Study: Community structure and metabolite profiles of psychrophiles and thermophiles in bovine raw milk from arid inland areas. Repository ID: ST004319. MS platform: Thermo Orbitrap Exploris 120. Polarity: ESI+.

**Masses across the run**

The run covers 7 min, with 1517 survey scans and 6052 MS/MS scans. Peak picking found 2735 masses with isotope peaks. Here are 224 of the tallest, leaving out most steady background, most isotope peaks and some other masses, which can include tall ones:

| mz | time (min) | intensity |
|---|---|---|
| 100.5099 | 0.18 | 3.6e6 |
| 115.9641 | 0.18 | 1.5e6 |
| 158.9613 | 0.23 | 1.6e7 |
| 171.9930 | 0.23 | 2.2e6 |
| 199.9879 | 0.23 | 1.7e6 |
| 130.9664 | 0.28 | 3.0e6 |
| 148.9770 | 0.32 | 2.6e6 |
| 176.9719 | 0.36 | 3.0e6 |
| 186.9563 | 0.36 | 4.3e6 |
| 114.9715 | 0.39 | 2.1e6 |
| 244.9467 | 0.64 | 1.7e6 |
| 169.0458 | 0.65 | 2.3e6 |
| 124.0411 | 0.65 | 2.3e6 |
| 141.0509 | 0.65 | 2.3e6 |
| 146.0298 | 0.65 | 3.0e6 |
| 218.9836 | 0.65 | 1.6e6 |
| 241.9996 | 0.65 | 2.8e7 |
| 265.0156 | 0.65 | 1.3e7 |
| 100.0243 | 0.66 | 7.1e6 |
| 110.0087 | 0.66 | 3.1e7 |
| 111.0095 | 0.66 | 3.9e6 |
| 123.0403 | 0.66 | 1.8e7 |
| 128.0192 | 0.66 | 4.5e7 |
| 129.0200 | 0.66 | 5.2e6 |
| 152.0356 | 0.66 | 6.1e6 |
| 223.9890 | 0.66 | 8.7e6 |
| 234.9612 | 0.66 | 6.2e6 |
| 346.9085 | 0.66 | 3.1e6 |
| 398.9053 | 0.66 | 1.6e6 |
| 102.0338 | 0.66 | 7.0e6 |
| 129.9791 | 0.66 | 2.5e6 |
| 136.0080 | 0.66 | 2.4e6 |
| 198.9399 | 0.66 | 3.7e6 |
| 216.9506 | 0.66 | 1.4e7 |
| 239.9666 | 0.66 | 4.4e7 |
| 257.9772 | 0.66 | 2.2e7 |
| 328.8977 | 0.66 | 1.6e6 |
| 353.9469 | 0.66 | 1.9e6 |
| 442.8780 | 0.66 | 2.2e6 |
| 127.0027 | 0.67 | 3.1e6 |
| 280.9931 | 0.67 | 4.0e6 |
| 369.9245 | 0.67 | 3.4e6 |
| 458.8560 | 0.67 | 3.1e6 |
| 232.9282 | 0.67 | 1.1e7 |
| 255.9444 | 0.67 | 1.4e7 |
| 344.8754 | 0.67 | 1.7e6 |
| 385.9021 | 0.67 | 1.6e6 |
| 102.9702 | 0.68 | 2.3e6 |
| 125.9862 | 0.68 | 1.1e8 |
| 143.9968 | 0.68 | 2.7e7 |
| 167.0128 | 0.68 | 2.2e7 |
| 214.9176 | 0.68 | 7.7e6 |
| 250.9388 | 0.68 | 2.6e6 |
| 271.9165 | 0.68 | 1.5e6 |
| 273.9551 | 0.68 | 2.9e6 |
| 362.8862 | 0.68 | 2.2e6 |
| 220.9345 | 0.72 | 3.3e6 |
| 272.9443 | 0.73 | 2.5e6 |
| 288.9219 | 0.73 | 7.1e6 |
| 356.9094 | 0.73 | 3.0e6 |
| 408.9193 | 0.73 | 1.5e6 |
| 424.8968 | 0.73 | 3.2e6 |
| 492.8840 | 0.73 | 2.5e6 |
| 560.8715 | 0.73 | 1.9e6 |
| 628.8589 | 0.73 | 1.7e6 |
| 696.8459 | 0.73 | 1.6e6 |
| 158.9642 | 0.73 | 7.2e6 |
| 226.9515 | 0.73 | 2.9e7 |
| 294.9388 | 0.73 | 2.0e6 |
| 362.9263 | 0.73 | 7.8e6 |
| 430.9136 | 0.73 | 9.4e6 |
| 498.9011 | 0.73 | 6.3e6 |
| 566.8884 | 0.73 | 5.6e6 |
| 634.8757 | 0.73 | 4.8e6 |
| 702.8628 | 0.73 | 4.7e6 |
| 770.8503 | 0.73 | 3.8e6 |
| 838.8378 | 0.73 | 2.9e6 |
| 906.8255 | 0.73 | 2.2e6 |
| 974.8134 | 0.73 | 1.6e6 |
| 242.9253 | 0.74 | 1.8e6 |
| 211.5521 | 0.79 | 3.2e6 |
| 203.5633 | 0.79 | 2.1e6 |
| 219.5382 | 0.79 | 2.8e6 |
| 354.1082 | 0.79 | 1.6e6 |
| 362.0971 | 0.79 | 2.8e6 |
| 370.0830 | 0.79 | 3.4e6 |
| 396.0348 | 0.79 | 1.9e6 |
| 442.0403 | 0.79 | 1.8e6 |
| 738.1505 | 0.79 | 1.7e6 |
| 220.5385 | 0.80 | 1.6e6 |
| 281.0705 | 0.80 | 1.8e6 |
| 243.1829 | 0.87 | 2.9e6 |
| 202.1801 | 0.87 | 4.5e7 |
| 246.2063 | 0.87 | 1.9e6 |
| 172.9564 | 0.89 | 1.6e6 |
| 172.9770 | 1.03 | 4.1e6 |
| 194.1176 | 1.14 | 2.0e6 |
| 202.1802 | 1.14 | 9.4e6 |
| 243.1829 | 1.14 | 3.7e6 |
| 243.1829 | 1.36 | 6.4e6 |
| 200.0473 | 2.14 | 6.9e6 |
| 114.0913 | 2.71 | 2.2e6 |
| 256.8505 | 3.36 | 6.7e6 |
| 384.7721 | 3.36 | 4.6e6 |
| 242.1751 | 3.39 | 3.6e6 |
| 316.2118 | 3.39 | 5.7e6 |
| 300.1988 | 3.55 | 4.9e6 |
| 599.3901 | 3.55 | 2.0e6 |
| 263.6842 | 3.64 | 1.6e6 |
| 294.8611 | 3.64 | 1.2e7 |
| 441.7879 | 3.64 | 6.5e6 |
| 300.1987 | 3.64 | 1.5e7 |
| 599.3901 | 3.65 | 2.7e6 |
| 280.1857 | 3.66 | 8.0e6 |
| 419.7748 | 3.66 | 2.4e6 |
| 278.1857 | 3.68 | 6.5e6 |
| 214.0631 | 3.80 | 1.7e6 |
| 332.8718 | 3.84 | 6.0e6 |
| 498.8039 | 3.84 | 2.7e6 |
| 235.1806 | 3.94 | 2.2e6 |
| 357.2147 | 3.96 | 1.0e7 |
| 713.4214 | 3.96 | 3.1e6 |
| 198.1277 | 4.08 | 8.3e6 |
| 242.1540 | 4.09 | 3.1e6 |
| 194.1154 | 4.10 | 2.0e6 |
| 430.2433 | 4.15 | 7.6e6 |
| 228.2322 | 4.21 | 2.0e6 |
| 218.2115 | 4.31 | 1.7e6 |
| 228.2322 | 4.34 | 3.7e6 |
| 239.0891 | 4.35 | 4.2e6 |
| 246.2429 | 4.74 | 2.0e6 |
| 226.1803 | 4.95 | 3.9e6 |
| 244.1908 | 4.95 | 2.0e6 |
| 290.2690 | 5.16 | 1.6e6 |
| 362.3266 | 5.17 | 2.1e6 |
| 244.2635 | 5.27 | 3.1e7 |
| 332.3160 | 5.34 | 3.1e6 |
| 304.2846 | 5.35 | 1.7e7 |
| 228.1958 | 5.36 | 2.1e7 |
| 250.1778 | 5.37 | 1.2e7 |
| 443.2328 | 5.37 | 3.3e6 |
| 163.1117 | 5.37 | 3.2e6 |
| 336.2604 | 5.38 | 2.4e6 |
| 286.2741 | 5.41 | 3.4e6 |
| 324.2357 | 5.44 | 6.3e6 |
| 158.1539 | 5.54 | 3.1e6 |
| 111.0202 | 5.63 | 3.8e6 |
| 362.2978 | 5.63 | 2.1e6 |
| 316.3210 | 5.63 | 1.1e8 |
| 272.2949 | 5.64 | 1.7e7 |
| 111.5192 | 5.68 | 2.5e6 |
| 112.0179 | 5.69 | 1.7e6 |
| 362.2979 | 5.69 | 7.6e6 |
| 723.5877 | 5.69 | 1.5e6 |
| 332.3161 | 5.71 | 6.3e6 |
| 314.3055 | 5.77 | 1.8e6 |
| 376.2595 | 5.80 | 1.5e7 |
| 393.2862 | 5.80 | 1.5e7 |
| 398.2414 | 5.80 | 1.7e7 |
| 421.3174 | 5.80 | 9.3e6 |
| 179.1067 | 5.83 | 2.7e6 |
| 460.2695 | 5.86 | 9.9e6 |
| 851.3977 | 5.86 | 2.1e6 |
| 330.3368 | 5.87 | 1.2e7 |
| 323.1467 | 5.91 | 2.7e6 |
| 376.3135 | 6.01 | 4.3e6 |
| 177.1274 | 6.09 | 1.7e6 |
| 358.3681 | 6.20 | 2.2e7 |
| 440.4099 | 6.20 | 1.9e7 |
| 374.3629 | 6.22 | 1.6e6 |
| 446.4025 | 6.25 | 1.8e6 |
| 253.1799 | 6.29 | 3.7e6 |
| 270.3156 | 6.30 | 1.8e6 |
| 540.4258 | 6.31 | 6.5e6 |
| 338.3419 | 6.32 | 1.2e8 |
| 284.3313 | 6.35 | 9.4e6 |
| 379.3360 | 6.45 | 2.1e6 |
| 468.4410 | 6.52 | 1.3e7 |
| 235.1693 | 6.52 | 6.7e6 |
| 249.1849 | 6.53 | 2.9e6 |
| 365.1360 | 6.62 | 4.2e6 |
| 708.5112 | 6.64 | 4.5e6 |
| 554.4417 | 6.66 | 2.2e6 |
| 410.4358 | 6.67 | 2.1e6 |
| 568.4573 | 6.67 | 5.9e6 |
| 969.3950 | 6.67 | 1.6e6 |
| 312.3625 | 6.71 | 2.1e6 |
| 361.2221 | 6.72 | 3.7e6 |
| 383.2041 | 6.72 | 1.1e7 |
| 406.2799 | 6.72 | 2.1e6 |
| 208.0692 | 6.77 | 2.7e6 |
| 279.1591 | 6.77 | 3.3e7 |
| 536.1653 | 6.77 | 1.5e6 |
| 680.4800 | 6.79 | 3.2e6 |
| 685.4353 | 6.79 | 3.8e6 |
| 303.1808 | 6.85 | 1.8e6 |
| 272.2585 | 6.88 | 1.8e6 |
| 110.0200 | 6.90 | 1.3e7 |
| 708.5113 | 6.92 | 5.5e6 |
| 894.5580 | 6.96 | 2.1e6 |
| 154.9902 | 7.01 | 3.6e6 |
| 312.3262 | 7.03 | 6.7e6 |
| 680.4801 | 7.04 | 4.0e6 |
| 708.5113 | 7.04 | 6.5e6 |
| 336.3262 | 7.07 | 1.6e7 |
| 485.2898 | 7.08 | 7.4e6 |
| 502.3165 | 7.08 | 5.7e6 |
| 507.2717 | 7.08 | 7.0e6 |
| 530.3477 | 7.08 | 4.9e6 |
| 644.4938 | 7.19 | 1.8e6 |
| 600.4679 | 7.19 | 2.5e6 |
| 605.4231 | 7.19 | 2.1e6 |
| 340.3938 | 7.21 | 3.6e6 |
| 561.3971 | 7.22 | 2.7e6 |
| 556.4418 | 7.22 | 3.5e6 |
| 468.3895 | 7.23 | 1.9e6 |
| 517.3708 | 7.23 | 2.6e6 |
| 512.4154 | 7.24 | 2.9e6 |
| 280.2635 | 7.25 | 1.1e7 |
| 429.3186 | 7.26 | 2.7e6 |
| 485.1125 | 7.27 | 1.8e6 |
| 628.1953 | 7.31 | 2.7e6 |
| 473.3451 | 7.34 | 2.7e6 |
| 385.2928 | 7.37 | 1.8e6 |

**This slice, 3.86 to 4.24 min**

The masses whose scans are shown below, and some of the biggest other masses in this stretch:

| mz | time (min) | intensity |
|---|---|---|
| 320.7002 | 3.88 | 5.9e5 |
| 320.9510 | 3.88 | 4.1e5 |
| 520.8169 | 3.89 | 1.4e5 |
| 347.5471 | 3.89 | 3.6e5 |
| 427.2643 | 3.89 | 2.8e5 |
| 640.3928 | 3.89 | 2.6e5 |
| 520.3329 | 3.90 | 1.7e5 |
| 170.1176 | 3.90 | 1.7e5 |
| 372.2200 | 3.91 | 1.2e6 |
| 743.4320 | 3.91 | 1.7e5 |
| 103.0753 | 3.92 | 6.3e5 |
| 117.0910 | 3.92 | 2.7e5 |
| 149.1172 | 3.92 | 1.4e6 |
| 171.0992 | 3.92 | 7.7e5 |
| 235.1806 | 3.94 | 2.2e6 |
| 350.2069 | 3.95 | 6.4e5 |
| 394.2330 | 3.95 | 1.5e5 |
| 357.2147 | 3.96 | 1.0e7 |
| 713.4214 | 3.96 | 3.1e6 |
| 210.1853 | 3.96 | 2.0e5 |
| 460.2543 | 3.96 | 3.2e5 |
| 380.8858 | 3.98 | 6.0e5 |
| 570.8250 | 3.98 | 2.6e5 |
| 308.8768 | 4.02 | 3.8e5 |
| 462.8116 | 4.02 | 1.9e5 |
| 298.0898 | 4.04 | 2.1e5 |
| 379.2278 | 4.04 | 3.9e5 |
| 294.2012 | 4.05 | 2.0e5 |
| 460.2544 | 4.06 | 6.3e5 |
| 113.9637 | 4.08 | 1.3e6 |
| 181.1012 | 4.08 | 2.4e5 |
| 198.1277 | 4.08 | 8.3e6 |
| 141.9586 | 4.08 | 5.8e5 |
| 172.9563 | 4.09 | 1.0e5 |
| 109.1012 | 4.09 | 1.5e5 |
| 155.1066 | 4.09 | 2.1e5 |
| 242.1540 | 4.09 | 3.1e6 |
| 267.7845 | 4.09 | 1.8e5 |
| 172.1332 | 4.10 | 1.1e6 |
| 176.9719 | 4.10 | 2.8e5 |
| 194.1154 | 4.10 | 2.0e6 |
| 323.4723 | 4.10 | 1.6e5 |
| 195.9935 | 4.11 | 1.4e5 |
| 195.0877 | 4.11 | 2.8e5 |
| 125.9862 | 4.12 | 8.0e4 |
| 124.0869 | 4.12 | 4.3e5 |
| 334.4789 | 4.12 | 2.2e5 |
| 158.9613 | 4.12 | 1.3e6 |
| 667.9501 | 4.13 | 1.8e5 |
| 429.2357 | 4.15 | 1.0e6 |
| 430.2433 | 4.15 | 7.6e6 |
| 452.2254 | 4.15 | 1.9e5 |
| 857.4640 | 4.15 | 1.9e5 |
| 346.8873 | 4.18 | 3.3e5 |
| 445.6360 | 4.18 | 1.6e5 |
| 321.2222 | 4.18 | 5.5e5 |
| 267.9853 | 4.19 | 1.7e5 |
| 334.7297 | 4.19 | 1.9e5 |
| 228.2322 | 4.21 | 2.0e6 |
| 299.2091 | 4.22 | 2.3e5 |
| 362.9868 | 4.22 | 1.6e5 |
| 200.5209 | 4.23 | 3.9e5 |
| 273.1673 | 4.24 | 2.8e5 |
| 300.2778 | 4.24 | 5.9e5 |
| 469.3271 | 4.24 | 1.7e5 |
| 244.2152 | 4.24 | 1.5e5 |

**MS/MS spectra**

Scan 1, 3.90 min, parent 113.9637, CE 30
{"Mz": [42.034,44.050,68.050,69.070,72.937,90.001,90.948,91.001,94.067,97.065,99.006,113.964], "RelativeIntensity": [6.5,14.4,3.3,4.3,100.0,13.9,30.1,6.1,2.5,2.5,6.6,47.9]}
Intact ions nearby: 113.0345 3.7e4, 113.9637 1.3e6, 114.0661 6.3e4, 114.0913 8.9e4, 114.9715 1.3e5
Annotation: Likely iron adduct ion: FeC2H4NO+.

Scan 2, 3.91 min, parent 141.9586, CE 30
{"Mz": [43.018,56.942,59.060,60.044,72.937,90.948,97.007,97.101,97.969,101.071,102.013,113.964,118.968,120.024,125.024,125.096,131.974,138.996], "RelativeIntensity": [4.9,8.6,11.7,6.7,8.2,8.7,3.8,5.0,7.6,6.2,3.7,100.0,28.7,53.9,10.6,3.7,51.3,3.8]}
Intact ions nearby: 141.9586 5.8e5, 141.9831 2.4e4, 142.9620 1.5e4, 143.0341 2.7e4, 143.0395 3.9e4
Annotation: Reads as inorganic or metal-containing ion.

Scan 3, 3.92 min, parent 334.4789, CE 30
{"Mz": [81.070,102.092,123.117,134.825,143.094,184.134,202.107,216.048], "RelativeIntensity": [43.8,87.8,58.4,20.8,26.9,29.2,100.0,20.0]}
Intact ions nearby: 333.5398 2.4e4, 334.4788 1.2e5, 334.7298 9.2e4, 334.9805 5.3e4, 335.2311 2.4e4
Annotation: By mass alone: 123.117 C9H15+, 102.092 C5H12NO+, 81.070 C6H9+. No formula scored well. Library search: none. The spectrum may be mixed.

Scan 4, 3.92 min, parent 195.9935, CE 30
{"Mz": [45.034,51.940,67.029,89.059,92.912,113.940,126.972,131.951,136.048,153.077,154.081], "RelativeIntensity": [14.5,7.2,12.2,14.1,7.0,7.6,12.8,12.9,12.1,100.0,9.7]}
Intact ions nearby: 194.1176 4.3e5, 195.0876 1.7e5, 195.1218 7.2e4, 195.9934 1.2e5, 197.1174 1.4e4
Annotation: No formula scored well. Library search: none.

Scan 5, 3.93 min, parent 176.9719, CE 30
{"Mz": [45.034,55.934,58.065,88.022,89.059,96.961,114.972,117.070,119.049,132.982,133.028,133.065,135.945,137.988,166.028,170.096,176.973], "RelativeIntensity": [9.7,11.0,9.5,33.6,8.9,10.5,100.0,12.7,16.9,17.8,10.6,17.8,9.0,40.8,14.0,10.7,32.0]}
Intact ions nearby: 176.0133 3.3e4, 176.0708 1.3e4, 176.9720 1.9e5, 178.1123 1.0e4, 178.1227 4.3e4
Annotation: Reads as inorganic or metal-containing ion.

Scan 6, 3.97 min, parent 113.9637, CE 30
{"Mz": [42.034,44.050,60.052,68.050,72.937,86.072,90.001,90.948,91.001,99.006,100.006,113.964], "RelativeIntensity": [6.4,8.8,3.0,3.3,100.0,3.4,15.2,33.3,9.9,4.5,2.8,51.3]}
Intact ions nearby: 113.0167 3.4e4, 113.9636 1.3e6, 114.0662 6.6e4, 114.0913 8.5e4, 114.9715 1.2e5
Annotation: Likely iron adduct ion: FeC2H4NO+.

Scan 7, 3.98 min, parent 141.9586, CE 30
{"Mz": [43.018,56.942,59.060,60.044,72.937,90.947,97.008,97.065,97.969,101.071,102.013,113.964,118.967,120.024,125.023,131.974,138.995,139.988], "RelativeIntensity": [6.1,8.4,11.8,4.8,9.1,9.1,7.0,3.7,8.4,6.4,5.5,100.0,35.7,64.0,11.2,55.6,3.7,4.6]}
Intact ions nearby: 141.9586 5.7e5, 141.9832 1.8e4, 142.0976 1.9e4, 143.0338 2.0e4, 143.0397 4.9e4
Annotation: Reads as inorganic or metal-containing ion.

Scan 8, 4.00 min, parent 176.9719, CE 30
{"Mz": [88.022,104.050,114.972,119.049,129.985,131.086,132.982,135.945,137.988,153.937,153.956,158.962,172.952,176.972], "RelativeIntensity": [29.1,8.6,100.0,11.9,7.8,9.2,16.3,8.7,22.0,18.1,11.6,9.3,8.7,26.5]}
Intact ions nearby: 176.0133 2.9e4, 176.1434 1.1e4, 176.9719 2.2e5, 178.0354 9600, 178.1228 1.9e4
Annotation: Reads as inorganic or metal-containing ion.

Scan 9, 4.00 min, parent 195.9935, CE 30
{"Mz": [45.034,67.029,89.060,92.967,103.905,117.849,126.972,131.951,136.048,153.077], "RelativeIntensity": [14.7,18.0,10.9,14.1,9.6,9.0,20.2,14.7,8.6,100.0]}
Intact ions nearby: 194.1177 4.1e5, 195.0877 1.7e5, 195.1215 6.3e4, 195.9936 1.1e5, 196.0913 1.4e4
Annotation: No formula scored well. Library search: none.

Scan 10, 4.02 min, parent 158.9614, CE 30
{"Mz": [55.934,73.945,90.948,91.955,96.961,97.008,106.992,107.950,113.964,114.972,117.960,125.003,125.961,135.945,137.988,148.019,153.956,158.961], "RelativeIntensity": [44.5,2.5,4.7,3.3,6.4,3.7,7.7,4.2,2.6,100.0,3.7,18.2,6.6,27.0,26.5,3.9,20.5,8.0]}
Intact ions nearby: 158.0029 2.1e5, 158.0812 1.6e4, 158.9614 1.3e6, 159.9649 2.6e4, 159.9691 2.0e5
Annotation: Reads as salt cluster ion.

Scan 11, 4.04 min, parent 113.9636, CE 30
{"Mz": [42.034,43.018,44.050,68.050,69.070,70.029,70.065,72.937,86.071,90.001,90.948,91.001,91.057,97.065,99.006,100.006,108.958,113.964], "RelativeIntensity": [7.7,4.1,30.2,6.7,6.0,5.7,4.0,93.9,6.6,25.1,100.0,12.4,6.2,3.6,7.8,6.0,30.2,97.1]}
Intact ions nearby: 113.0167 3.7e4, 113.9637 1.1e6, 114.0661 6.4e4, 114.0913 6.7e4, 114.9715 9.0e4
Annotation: Likely iron adduct ion: FeC2H4NO+.

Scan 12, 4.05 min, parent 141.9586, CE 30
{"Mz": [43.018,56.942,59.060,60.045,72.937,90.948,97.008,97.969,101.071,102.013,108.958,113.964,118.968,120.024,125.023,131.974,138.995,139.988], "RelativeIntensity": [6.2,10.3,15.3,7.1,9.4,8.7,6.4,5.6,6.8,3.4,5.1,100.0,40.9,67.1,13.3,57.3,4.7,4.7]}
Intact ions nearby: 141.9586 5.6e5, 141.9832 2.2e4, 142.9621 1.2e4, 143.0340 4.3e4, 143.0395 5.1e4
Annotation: Reads as inorganic or metal-containing ion.

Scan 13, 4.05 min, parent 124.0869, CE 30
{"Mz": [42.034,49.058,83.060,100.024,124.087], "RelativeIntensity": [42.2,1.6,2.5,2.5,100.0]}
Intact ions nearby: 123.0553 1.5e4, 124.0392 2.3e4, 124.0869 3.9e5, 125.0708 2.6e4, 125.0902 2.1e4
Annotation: Tentatively 3,3'-Iminobispropanenitrile, N#CCCNCCC#N (C6H9N3, [M+H]+). Class: Organonitrogen compounds.
Peak formulas, by exact mass: 42.034 C2H4N+ (loss of C4H6N2) | 83.060 C4H7N2+ (loss of C2H3N) | 124.087 precursor
Structure candidates for C6H9N3 [M+H]+, most likely first: 3,3'-Iminobispropanenitrile, N#CCCNCCC#N 63% | 2-amino-4,6-dimethylpyrimidine, Cc1cc(C)nc(N)n1 6% | 2,5-dimethylpyrimidin-4-amine, Cc1ncc(C)c(N)n1 3% | not listed 28%

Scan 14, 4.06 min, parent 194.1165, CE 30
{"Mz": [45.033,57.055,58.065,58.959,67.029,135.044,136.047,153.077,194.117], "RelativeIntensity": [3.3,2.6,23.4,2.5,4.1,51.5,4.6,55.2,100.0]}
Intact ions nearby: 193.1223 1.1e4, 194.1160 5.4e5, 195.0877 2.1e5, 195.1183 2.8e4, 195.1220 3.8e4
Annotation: Best ion formula, uncertain: C11H16NO2+.
Peak formulas, by exact mass: 45.033 C2H5O+ | 58.065 C3H8N+ | 135.044 C8H7O2+ (loss of C3H9N) | 194.117 precursor

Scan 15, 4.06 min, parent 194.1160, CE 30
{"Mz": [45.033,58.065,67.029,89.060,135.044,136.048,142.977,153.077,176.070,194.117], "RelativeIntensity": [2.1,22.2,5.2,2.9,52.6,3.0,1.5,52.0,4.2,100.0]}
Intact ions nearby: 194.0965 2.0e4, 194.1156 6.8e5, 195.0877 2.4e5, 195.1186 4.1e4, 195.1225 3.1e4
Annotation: By mass alone: 153.077 C6H9N4O+, 89.060 C4H9O2+, 58.065 C3H8N+. No formula scored well. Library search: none.

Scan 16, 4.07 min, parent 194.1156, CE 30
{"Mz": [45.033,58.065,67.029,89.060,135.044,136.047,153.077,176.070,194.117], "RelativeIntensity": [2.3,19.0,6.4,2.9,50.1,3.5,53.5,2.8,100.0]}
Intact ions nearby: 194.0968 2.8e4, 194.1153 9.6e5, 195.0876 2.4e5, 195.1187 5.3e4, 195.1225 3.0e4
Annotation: By mass alone: 153.077 C6H9N4O+, 89.060 C4H9O2+, 58.065 C3H8N+. No formula scored well. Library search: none.

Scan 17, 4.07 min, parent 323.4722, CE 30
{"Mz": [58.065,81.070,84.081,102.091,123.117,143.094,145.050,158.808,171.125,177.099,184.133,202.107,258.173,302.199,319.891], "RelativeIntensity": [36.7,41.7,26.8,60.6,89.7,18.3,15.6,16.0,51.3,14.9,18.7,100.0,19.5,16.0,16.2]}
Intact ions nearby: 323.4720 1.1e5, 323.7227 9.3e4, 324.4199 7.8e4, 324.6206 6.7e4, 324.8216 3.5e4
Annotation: By mass alone: 123.117 C9H15+, 102.091 C5H12NO+, 84.081 C5H10N+, 81.070 C6H9+, 58.065 C3H8N+. No formula scored well. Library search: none. The spectrum may be mixed.

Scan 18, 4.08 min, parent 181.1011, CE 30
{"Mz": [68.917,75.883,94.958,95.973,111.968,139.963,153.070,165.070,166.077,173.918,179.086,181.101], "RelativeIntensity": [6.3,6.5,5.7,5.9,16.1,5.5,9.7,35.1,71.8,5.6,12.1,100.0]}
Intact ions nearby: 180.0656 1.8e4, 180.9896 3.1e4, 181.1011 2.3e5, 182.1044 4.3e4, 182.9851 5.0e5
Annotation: Ion formula C14H13+; adduct and structure open.
Peak formulas, by exact mass: 153.070 C12H9+ (loss of C2H4) | 165.070 C13H9+ (loss of CH4) | 166.077 C13H10+• | 181.101 precursor

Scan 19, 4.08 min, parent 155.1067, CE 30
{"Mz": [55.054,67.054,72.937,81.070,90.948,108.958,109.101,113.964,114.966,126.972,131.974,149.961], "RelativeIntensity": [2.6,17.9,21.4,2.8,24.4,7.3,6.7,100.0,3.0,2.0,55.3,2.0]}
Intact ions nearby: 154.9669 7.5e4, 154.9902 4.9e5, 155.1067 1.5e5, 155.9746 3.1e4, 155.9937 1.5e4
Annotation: Ion C9H15O2+, likely [M+H]+ of C9H14O2; structure open. Much of the strong signal is not assigned to this ion. The spectrum may be mixed.

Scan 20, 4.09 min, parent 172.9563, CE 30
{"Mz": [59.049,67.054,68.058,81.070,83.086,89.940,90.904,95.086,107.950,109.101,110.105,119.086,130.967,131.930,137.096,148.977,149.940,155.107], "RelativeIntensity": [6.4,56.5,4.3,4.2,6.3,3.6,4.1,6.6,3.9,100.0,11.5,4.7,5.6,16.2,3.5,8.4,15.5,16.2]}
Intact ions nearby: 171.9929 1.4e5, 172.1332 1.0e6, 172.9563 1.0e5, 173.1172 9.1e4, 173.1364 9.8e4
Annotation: Reads as inorganic or metal-containing ion. A better scan would help confirm this. The spectrum may be mixed.

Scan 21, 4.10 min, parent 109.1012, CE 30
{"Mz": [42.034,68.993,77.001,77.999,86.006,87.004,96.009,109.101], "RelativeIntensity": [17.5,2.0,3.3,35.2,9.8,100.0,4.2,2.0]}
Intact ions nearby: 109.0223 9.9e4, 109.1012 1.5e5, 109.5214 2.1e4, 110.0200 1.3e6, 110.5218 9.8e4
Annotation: Ion formula C8H13+; adduct and structure open. May be an in-source fragment. Much of the strong signal is not assigned to this ion.

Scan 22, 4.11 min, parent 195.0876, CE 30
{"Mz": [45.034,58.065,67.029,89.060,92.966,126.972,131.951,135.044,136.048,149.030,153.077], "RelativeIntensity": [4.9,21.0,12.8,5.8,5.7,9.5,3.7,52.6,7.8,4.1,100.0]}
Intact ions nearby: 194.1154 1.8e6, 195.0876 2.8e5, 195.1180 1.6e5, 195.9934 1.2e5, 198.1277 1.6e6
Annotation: Ion formula C8H11N4O2+; adduct and structure open.
Peak formulas, by exact mass: 45.034 C2H5O+ | 58.065 C3H8N+ | 67.029 C3H3N2+ | 153.077 C6H9N4O+ (loss of C2H2O)

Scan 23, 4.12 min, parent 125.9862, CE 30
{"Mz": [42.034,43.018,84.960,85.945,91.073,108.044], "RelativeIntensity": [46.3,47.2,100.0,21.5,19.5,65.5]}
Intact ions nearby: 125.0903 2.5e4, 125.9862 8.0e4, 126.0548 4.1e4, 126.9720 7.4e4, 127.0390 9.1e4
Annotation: Reads as inorganic or metal-containing ion.

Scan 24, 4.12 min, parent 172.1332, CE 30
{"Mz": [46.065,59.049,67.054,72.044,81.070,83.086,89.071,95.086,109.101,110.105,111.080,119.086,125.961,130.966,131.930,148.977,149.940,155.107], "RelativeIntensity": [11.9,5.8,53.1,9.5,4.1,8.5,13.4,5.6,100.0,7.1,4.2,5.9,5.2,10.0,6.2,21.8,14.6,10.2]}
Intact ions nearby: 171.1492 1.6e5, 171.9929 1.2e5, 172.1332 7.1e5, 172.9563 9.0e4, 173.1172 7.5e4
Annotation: Ion C9H18NO2+, likely [M+NH4]+ of C9H14O2; structure open.
Peak formulas, by exact mass: 59.049 C3H7O+ | 67.054 C5H7+ | 81.070 C6H9+ (loss of C3H9NO2) | 83.086 C6H11+ (loss of C3H7NO2) | 95.086 C7H11+ (loss of C2H7NO2) | 109.101 C8H13+ (loss of CH5NO2) | 111.080 C7H11O+ (loss of C2H7NO) | 119.086 C9H11+ (loss of 2 H2O + NH3) | 155.107 C9H15O2+ (loss of NH3)

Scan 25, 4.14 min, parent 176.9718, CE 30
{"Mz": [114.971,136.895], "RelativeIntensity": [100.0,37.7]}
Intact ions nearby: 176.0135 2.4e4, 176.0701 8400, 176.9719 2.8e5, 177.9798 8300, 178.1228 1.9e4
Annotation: Reads as inorganic or metal-containing ion. A better scan would help confirm this.

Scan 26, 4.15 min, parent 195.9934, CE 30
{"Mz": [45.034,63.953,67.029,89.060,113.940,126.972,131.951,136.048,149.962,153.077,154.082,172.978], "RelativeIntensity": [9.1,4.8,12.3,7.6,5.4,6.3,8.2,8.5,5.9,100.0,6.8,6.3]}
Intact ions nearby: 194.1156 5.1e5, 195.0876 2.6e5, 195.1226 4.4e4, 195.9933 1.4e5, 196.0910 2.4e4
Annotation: No formula scored well. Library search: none.

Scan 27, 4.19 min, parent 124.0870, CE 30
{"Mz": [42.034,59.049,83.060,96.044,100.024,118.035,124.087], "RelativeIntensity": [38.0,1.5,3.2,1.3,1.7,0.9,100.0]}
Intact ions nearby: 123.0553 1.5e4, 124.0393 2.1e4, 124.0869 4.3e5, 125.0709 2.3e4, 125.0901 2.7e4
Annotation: Ion formula C6H10N3+; adduct and structure open.
Peak formulas, by exact mass: 42.034 C2H4N+ (loss of C4H6N2) | 83.060 C4H7N2+ (loss of C2H3N) | 124.087 precursor

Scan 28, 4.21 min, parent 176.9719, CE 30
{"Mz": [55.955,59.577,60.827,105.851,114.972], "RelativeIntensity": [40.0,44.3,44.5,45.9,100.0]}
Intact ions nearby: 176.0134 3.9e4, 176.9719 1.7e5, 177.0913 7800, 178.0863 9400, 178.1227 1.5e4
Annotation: Reads as inorganic or metal-containing ion. A better scan would help confirm this.

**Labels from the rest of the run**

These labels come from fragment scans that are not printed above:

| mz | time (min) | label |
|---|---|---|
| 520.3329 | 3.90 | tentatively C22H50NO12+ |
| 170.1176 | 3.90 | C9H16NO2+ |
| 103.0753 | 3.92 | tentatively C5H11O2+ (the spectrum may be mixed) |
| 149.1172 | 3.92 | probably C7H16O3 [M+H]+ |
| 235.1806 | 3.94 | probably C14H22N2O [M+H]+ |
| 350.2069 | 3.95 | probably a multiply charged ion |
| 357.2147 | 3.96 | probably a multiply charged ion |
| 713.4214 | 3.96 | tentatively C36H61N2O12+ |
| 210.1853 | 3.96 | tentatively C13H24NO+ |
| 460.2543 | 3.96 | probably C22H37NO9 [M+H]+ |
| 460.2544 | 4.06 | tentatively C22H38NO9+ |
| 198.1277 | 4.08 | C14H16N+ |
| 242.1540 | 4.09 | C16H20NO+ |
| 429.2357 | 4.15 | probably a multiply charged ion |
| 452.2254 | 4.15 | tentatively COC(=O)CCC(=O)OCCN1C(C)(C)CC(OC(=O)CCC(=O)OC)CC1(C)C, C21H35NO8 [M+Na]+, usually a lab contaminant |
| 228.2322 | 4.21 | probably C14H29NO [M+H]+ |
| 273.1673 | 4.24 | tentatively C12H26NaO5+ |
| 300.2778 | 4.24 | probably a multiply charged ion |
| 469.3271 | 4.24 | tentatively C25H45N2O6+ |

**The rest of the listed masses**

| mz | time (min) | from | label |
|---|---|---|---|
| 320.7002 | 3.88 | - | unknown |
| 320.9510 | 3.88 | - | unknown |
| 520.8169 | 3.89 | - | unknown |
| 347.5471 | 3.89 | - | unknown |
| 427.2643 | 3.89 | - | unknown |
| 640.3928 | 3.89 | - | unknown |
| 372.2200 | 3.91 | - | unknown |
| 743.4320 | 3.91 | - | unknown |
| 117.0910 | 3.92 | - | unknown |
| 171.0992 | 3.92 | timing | probably [M+Na]+ of the molecule that gives 149.1172 (C7H16O3) |
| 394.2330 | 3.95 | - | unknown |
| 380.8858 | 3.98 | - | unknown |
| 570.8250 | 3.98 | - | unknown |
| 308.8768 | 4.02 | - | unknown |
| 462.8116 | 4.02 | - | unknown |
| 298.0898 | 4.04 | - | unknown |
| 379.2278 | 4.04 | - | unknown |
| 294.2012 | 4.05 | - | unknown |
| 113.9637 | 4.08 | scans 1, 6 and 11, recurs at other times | probably an iron adduct ion (perhaps background, or a peak's tail) |
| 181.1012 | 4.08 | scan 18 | C14H13+ |
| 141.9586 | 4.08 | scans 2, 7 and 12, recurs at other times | probably an inorganic or metal-containing ion (perhaps background, or a peak's tail) |
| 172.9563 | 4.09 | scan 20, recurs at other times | probably an inorganic or metal-containing ion (perhaps background, or a peak's tail) |
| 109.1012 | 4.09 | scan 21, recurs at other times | probably C8H13+ (the spectrum may be mixed) (perhaps background, or a peak's tail) |
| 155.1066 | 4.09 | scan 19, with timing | C9H15O2+, probably an in-source fragment of the molecule that gives 172.1332 (C9H14O2) |
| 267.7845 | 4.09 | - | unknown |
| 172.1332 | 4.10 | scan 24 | probably C9H14O2 [M+NH4]+ |
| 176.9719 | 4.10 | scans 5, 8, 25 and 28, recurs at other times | probably an inorganic or metal-containing ion (perhaps background, or a peak's tail) |
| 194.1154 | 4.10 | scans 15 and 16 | unknown |
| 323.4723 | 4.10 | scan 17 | unknown |
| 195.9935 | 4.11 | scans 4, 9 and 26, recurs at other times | unknown (perhaps background, or a peak's tail) |
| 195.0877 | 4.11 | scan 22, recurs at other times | C8H11N4O2+ (perhaps background, or a peak's tail) |
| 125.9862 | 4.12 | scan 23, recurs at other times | probably an inorganic or metal-containing ion (perhaps background, or a peak's tail) |
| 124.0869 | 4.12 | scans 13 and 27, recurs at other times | tentatively 3,3'-Iminobispropanenitrile, C6H9N3 [M+H]+ (perhaps background, or a peak's tail) |
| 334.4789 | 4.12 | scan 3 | unknown |
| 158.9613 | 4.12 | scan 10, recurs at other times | probably a salt cluster ion (perhaps background, or a peak's tail) |
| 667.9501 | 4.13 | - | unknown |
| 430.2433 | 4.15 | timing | probably [M+H]+ of the molecule that gives 452.2254 (C21H35NO8), usually a lab contaminant |
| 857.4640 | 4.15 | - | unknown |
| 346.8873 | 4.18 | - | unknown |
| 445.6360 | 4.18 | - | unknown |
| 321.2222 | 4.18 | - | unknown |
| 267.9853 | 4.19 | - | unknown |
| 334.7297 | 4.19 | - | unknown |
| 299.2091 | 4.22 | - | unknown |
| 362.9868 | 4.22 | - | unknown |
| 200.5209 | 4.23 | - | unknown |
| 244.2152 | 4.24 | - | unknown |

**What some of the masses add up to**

- At 3.92 min, 2 masses probably come from one molecule, C7H16O3: 149.1172 [M+H]+ and 171.0992 [M+Na]+.
- At 4.10 min, 2 masses probably come from one molecule, C9H14O2: 172.1332 [M+NH4]+ and 155.1066 fragment.
- At 4.15 min, 2 masses probably come from one molecule, tentatively COC(=O)CCC(=O)OCCN1C(C)(C)CC(OC(=O)CCC(=O)OC)CC1(C)C (C21H35NO8), usually a lab contaminant: 452.2254 [M+Na]+ and 430.2433 [M+H]+.